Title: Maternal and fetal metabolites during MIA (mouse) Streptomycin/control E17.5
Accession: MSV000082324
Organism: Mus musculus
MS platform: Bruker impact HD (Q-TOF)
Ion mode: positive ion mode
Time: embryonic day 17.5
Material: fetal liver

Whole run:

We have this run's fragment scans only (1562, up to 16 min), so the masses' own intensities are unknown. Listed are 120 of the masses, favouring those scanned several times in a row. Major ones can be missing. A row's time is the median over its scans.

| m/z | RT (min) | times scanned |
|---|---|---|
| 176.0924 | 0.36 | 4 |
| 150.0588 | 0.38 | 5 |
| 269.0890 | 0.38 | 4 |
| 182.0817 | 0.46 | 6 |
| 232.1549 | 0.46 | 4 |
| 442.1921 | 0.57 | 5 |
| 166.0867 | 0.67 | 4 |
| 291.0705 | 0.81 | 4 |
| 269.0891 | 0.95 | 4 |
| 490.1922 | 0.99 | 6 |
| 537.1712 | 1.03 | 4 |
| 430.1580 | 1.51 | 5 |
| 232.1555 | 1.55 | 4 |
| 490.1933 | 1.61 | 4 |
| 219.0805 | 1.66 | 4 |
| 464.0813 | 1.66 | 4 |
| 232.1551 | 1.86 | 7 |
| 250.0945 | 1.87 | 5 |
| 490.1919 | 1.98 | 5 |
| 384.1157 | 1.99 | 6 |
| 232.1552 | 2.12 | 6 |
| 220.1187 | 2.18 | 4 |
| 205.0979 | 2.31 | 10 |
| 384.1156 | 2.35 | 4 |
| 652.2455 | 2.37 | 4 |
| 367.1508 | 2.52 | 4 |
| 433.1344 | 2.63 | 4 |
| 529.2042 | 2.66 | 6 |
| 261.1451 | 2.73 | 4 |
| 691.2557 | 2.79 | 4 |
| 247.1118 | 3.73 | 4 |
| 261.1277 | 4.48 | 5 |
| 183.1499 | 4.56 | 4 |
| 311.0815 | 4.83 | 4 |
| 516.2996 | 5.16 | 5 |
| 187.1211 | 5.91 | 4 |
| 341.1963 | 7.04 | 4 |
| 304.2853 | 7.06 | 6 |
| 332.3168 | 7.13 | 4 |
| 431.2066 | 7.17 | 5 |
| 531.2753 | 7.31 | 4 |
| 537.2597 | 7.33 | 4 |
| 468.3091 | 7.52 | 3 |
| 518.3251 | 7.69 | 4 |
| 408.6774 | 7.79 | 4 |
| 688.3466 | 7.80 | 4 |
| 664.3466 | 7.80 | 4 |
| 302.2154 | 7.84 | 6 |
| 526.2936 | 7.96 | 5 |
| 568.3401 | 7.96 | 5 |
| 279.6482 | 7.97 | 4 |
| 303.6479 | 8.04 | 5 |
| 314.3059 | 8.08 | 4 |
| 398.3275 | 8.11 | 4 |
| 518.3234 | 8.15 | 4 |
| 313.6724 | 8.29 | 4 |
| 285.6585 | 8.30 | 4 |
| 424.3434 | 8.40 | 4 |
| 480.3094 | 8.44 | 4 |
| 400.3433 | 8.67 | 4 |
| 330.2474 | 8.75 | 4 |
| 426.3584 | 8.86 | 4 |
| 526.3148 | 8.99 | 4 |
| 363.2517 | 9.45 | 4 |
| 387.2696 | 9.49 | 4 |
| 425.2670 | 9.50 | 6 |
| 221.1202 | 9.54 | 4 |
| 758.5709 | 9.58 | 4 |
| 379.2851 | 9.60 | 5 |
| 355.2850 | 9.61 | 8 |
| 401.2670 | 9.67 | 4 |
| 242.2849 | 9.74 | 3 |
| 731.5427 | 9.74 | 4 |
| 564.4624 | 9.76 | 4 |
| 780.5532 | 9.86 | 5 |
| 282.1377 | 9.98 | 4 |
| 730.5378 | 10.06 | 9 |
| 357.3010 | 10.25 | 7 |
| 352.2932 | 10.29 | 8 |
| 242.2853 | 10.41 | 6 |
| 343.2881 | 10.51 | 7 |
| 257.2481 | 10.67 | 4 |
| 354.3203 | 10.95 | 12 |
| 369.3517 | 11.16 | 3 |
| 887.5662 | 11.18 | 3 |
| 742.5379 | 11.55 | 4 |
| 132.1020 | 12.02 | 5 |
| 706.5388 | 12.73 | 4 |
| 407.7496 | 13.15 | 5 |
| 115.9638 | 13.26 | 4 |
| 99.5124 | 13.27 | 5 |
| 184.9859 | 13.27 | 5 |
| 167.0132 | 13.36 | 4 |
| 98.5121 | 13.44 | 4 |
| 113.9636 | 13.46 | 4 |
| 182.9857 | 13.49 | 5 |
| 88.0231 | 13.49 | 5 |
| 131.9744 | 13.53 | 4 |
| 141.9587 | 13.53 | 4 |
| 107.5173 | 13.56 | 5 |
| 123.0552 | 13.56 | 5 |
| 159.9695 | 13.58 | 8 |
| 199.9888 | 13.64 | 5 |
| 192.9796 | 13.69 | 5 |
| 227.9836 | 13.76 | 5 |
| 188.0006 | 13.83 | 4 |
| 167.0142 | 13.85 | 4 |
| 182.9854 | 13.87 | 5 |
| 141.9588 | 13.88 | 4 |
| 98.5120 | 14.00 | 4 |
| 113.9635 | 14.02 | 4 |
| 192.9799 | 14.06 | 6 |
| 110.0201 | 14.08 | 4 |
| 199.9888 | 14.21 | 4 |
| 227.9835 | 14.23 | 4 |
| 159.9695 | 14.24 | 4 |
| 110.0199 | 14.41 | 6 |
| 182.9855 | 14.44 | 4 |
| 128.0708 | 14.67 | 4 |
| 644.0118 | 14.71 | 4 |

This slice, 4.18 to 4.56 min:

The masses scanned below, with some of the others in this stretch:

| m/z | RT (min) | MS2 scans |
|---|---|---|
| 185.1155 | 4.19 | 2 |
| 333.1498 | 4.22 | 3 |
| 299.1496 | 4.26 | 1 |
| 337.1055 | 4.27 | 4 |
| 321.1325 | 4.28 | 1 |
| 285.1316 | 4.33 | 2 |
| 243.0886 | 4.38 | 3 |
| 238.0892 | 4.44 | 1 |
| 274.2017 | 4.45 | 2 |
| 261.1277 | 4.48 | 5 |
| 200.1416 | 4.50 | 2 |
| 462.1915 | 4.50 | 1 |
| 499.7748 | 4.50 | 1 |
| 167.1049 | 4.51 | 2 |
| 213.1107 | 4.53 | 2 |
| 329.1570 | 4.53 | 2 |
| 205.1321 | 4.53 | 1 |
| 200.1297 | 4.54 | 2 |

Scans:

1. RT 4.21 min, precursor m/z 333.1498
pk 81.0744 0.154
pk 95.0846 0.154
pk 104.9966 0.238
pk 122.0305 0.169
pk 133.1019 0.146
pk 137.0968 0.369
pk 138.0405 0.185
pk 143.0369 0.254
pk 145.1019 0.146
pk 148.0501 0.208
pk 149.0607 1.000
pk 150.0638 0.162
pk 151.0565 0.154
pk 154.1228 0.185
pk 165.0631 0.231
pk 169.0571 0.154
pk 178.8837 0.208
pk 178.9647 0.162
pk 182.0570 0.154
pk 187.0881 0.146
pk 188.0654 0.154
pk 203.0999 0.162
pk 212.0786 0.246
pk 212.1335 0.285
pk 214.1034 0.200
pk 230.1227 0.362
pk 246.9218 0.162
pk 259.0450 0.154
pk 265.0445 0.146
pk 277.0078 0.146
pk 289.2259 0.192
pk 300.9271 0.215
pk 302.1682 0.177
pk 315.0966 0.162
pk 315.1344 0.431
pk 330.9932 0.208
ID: Fragments with one fitting formula: 148.0501 C7H6N3O+, 145.1019 C11H13+, 137.0968 C9H13O+, 133.1019 C10H13+. No formula scored well. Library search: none.

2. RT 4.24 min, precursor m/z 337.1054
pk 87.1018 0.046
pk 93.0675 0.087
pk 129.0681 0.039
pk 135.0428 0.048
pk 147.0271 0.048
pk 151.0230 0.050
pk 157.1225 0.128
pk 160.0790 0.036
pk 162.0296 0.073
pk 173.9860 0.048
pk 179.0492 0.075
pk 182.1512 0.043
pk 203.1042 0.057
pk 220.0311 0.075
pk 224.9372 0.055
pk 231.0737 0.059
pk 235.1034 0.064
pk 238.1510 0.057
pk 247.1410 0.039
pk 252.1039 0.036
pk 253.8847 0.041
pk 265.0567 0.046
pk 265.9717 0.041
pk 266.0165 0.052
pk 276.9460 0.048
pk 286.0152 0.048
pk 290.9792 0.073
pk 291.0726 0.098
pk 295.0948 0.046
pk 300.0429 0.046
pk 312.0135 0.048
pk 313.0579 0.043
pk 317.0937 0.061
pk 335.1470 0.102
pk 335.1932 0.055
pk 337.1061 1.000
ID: Ion formula probably C18H18NaO5+.

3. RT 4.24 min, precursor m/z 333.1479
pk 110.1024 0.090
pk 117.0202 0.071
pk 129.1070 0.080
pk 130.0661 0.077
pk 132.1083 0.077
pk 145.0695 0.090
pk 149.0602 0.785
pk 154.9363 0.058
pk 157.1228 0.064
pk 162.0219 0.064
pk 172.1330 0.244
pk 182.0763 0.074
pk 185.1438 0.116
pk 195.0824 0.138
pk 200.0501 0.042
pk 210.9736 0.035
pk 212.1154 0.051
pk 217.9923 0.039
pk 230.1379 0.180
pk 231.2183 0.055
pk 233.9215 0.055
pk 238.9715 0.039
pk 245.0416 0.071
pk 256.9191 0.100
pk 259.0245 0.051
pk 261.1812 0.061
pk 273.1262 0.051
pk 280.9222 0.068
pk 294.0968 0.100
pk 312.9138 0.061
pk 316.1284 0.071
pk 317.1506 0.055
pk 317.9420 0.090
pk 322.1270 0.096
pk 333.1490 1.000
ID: Fragments with one fitting formula: 157.1228 C9H17O2+, 130.0661 C9H8N+. No formula scored well. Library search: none.

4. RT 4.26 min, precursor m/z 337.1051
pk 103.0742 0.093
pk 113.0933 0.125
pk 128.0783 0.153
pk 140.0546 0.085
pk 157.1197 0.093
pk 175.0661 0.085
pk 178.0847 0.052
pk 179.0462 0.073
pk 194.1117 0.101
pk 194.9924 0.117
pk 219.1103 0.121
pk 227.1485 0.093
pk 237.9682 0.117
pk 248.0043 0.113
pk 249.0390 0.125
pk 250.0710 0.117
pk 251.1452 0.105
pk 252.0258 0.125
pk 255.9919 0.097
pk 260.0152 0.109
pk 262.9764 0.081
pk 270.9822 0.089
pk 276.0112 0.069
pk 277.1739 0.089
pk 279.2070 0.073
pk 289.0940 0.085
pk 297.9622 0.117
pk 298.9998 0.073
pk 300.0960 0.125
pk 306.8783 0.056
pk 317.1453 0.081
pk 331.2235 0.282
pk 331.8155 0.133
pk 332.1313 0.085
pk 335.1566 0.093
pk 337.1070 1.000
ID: Ion formula probably C18H18NaO5+. A better scan would help confirm this. Some main peaks are unassigned, so the spectrum may be mixed.

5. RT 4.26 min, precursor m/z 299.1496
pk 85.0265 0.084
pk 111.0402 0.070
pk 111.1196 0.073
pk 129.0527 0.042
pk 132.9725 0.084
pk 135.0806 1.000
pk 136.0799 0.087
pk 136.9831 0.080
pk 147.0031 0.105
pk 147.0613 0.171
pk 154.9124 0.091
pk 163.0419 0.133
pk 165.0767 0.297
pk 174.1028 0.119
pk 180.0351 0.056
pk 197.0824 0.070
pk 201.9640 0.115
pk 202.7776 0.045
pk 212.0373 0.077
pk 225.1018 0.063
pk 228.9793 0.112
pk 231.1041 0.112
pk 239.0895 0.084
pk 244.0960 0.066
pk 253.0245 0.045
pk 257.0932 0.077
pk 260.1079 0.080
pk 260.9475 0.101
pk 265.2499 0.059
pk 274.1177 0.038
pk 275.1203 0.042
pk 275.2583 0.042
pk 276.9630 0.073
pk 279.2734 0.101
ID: C15H23O6+; most likely C15H22O6 as [M+H]+. No structure assigned. A better scan would help confirm this.
Peaks: 165.0767: C6H13O5+; 135.0806: C9H11O+

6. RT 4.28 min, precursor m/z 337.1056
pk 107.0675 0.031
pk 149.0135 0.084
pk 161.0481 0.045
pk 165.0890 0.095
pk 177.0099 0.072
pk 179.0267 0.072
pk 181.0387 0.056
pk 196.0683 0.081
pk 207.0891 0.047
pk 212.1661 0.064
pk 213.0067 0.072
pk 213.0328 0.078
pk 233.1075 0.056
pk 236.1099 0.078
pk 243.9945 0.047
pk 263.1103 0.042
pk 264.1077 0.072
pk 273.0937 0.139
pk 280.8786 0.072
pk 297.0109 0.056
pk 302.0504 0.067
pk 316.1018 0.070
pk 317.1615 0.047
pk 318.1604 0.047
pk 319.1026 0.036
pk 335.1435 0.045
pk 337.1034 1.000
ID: Ion formula probably C18H18NaO5+. A better scan would help confirm this.

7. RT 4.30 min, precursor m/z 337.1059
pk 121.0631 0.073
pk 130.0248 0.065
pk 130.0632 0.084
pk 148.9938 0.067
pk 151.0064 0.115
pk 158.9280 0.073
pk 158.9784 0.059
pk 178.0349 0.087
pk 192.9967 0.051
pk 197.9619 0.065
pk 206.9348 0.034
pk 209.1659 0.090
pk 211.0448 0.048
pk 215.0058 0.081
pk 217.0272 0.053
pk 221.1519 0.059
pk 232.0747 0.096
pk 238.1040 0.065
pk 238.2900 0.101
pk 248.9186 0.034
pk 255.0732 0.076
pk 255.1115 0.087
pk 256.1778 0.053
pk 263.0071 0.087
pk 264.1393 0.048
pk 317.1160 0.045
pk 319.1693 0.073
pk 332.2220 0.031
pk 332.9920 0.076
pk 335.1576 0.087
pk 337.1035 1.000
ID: Ion formula probably C18H18NaO5+. A better scan would help confirm this.

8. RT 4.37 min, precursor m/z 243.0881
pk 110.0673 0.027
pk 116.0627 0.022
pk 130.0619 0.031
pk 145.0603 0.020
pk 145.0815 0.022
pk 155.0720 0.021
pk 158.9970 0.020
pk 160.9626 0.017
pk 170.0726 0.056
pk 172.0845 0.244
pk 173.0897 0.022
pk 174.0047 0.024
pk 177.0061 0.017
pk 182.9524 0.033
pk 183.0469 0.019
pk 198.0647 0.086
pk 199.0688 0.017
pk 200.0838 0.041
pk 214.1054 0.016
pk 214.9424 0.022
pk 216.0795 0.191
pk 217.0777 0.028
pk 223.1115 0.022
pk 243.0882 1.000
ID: Likely lumichrome, Cc1cc2nc3[nH]c(=O)[nH]c(=O)c3nc2cc1C (C12H10N4O2, [M+H]+).

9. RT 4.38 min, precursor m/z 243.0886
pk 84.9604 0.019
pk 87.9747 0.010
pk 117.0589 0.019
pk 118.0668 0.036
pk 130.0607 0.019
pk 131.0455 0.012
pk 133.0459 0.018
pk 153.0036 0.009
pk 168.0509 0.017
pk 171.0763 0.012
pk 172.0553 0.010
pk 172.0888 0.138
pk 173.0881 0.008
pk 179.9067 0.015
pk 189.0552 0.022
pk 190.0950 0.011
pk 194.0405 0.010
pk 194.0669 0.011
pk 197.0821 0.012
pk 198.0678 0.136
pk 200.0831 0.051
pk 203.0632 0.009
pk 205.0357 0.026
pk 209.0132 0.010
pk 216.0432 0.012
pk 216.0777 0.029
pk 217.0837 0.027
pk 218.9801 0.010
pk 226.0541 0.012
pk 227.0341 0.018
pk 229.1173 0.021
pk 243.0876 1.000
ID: Ion formula probably C12H11N4O2+.

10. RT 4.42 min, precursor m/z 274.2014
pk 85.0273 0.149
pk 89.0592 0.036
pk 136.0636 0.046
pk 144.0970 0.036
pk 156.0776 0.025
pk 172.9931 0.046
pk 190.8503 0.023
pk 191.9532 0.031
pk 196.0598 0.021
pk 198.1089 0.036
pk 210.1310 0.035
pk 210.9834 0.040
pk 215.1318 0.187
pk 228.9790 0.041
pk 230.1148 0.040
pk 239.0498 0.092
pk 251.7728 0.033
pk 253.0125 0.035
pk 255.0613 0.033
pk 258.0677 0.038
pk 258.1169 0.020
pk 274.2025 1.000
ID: Ion formula probably C14H28NO4+. A better scan would help confirm this.

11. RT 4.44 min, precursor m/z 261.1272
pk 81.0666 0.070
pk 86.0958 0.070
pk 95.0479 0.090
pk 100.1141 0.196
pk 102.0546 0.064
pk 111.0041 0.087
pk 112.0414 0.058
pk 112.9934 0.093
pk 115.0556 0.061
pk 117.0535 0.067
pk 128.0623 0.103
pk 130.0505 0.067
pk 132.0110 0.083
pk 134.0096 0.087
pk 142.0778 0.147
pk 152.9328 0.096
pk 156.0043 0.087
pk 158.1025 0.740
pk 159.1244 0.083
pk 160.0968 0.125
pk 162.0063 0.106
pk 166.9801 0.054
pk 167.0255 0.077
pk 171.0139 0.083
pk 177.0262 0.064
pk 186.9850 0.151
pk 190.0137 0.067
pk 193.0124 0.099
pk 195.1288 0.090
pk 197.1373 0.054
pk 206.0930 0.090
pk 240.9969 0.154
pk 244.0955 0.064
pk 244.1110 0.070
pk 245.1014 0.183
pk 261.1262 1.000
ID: Ion formula probably C11H21N2O3S+. A better scan would help confirm this. Some main peaks are unassigned, so the spectrum may be mixed.

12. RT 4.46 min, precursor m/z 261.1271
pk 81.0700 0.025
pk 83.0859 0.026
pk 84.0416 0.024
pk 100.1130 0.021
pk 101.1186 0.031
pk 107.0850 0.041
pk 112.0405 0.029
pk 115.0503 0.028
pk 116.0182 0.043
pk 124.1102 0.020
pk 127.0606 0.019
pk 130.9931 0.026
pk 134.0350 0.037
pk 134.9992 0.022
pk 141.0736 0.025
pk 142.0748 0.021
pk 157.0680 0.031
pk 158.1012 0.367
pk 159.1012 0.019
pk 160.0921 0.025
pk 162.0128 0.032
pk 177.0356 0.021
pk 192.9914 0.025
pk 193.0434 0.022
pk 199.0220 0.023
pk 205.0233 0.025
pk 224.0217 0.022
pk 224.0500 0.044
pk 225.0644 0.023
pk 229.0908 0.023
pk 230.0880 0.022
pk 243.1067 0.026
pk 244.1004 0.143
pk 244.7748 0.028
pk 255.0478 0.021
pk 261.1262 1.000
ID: Ion formula probably C11H21N2O3S+. A better scan would help confirm this.

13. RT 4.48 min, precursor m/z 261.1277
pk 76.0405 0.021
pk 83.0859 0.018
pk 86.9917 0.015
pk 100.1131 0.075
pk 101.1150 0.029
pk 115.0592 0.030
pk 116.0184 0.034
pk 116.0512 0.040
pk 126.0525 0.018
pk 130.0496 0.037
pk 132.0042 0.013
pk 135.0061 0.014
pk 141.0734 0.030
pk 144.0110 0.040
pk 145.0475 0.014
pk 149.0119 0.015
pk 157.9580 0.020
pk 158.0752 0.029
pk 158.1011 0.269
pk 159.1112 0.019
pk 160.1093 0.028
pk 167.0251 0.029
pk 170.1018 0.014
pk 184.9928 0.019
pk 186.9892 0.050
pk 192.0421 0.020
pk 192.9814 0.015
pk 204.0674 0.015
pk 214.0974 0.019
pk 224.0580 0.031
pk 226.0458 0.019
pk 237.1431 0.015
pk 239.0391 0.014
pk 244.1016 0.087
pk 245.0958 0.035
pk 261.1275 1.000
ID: C11H21N2O3S+; most likely C11H20N2O3S as [M+H]+. No structure assigned. A better scan would help confirm this.
Chance of each structure for C11H20N2O3S [M+H]+: 2-[(2-pentyl-1,3-thiazolidine-4-carbonyl)amino]acetic acid, CCCCCC1NC(C(=O)NCC(=O)O)CS1 38%; other 62%
Peaks: 261.1275: C11H21N2O3S+ (precursor); 245.0958: C10H17N2O3S+ (loss of CH4); 244.1016: C11H18NO3S+ (loss of NH3); 158.1011: C8H16NS+; 144.0110: C5H6NO2S+; 141.0734: C8H13S+; 130.0496: C5H8NO3+; 100.1131: C6H14N+; 83.0859: C6H11+

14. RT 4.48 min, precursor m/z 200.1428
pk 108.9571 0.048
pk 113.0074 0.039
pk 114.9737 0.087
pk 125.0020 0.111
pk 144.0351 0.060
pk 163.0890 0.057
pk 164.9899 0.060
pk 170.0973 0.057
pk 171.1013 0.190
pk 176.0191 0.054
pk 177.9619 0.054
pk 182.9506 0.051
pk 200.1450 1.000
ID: Ion formula probably C14H18N+. A better scan would help confirm this.

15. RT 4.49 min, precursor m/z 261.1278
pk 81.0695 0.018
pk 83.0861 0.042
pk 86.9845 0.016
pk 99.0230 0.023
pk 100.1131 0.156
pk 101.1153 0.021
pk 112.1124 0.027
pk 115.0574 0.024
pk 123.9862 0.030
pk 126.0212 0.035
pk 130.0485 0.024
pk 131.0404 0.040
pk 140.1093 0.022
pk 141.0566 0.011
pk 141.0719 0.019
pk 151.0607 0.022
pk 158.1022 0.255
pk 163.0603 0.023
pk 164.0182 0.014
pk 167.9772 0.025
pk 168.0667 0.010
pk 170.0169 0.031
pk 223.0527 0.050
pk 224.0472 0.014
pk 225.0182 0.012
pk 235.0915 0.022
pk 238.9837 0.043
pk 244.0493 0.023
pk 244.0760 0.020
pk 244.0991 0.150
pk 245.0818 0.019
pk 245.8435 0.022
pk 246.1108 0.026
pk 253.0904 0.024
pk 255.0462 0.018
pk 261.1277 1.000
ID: The ion is C11H21N2O3S+. A better scan would help confirm this.

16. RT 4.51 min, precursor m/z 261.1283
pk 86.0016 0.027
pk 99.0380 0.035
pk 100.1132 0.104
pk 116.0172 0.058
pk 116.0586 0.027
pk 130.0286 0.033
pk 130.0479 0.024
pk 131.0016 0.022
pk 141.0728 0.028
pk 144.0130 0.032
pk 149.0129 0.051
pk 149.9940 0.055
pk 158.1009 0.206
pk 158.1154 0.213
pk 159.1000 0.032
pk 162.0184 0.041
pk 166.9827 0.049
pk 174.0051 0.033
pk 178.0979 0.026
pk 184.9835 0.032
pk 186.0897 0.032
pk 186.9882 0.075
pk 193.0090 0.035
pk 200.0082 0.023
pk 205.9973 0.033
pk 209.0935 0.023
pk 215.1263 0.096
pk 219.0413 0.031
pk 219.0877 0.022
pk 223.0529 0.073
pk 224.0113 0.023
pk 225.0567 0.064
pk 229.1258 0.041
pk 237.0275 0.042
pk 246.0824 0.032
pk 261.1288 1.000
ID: Ion formula probably C11H21N2O3S+. A better scan would help confirm this.

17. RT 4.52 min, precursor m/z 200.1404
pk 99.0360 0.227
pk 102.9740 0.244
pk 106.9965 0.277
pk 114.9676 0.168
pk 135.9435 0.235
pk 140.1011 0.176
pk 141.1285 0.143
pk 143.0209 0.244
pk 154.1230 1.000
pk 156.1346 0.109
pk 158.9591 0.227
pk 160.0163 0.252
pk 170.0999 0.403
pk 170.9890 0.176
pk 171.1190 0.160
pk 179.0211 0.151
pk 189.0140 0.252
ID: Fragments with one fitting formula: 154.1230 C9H16NO+, 141.1285 C9H17O+. No formula scored well. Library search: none.

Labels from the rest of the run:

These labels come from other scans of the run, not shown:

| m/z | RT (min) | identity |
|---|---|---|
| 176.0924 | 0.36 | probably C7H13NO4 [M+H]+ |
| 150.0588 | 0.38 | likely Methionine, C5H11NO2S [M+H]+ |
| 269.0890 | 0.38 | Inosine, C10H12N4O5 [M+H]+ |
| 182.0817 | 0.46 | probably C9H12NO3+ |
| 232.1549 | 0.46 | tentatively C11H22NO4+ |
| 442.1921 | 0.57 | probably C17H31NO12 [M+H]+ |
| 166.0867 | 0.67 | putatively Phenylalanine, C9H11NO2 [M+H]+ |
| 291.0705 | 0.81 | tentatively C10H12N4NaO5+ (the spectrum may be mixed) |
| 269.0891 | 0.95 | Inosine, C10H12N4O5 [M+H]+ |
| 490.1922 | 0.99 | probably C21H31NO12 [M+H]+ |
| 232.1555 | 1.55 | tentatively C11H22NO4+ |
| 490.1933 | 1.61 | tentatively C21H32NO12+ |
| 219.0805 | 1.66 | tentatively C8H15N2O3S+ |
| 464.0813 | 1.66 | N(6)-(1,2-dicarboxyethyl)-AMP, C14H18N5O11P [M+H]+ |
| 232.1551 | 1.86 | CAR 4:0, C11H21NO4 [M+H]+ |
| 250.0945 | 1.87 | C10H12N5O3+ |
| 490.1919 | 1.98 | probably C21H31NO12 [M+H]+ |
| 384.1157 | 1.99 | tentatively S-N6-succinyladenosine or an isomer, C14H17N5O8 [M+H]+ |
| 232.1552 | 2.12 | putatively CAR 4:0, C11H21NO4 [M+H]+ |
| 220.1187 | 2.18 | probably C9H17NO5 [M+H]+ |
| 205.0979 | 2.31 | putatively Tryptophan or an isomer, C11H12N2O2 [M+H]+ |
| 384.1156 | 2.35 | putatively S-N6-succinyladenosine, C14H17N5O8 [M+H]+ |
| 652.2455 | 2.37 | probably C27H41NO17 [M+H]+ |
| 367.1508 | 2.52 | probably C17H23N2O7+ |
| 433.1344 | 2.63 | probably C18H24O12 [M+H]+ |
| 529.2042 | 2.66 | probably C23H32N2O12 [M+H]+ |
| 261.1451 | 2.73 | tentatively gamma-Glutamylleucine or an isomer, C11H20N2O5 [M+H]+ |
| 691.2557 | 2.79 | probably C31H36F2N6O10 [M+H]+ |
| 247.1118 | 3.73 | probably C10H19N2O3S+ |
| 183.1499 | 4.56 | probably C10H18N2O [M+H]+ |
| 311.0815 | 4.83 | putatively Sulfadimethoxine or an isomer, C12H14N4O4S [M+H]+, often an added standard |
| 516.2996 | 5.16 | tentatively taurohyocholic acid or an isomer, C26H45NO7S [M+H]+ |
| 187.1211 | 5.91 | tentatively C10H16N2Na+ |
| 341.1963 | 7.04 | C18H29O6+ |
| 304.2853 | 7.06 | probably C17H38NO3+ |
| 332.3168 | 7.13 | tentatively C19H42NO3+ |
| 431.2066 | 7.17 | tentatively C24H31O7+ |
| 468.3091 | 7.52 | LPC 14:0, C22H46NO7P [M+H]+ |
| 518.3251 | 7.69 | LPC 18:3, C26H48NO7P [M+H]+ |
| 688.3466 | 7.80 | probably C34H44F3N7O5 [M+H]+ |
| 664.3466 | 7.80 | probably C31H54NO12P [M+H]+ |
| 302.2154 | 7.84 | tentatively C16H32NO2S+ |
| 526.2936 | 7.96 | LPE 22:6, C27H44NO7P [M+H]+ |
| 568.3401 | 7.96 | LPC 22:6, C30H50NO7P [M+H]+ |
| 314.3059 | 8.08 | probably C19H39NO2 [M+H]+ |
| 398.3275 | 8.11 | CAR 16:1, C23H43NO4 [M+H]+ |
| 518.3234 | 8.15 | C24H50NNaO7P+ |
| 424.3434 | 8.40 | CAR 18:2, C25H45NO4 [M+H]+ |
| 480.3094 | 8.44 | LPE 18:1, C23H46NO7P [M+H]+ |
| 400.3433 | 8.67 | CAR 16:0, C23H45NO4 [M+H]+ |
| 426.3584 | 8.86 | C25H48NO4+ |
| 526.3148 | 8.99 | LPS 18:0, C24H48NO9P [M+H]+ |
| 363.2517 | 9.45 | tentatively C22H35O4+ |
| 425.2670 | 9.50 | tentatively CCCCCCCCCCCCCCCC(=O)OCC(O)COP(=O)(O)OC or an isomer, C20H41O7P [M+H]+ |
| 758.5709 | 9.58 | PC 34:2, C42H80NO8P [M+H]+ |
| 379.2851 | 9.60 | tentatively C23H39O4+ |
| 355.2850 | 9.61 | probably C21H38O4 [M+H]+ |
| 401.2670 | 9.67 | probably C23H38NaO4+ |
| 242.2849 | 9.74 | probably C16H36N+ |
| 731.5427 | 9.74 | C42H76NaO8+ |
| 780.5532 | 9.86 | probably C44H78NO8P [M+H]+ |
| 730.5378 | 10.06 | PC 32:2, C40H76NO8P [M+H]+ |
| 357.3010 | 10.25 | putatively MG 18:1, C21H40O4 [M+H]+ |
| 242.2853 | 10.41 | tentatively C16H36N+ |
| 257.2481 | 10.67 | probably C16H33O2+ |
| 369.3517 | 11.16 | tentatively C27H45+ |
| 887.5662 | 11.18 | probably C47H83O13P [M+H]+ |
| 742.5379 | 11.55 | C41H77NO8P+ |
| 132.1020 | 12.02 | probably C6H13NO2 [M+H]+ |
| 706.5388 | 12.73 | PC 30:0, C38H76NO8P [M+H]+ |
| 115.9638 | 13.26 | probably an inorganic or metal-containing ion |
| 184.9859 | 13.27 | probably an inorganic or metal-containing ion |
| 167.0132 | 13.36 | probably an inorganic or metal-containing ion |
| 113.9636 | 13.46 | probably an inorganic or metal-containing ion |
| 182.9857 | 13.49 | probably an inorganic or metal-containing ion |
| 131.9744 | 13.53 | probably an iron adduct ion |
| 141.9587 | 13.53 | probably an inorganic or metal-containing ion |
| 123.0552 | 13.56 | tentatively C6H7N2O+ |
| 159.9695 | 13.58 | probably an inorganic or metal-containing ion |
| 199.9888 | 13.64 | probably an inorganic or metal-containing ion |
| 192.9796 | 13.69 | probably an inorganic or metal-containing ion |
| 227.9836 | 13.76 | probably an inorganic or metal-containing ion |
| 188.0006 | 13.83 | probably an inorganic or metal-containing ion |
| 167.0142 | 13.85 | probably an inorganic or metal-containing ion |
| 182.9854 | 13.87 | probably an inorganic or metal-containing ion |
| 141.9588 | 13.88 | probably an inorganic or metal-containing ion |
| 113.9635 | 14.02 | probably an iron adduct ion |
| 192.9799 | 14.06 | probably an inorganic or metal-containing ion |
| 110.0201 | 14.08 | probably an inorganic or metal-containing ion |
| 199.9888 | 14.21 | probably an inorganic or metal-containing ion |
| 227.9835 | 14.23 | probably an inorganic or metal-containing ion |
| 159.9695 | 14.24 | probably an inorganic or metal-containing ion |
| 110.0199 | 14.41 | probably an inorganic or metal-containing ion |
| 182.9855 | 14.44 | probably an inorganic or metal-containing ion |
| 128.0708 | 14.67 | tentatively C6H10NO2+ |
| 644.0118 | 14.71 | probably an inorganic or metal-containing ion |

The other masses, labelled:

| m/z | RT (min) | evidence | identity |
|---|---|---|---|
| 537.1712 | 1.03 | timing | probably [2M+H]+ of the molecule that gives 269.0891 (Inosine) |
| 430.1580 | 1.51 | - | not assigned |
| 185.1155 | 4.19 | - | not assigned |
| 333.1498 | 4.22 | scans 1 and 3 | not assigned |
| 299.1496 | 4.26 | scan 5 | probably C15H22O6 [M+H]+ |
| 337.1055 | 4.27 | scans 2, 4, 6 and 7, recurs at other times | tentatively C18H18NaO5+ (perhaps background, or a peak's tail) |
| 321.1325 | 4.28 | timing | probably [M+Na]+ of the molecule that gives 299.1496 (C15H22O6) |
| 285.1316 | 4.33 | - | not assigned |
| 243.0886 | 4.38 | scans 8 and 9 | likely lumichrome, C12H10N4O2 [M+H]+ |
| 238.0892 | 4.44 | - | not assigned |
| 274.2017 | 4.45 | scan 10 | tentatively C14H28NO4+ |
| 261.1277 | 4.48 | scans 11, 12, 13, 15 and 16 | probably C11H20N2O3S [M+H]+ |
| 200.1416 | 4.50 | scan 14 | tentatively C14H18N+ |
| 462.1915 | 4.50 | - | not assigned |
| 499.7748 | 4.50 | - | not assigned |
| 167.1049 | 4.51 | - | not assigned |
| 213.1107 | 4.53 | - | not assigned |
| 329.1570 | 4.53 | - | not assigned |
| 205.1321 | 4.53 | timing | probably [M+Na]+ of the molecule that gives 183.1499 (C10H18N2O) |
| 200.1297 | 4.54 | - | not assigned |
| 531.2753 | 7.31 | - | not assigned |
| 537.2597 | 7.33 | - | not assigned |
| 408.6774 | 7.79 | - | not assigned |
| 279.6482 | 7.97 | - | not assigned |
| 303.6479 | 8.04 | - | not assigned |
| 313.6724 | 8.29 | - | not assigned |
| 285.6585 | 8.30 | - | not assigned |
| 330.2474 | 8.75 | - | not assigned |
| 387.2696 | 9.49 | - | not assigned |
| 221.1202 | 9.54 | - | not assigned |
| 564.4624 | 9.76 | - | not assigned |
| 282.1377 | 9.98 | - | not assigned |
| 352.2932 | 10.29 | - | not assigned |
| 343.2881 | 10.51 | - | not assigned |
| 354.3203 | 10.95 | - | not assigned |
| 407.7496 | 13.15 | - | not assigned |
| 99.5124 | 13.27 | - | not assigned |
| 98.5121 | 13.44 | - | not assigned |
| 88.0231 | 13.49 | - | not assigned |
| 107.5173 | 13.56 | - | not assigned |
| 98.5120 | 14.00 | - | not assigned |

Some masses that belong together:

- At 0.95 min, 2 masses probably come from one molecule, Inosine (C10H12N4O5): 269.0891 [M+H]+ and 537.1712 [2M+H]+.
- At 4.26 min, 2 masses probably come from one molecule, C15H22O6: 299.1496 [M+H]+ and 321.1325 [M+Na]+.
- At 4.56 min, 2 masses probably come from one molecule, C10H18N2O: 183.1499 [M+H]+ and 205.1321 [M+Na]+.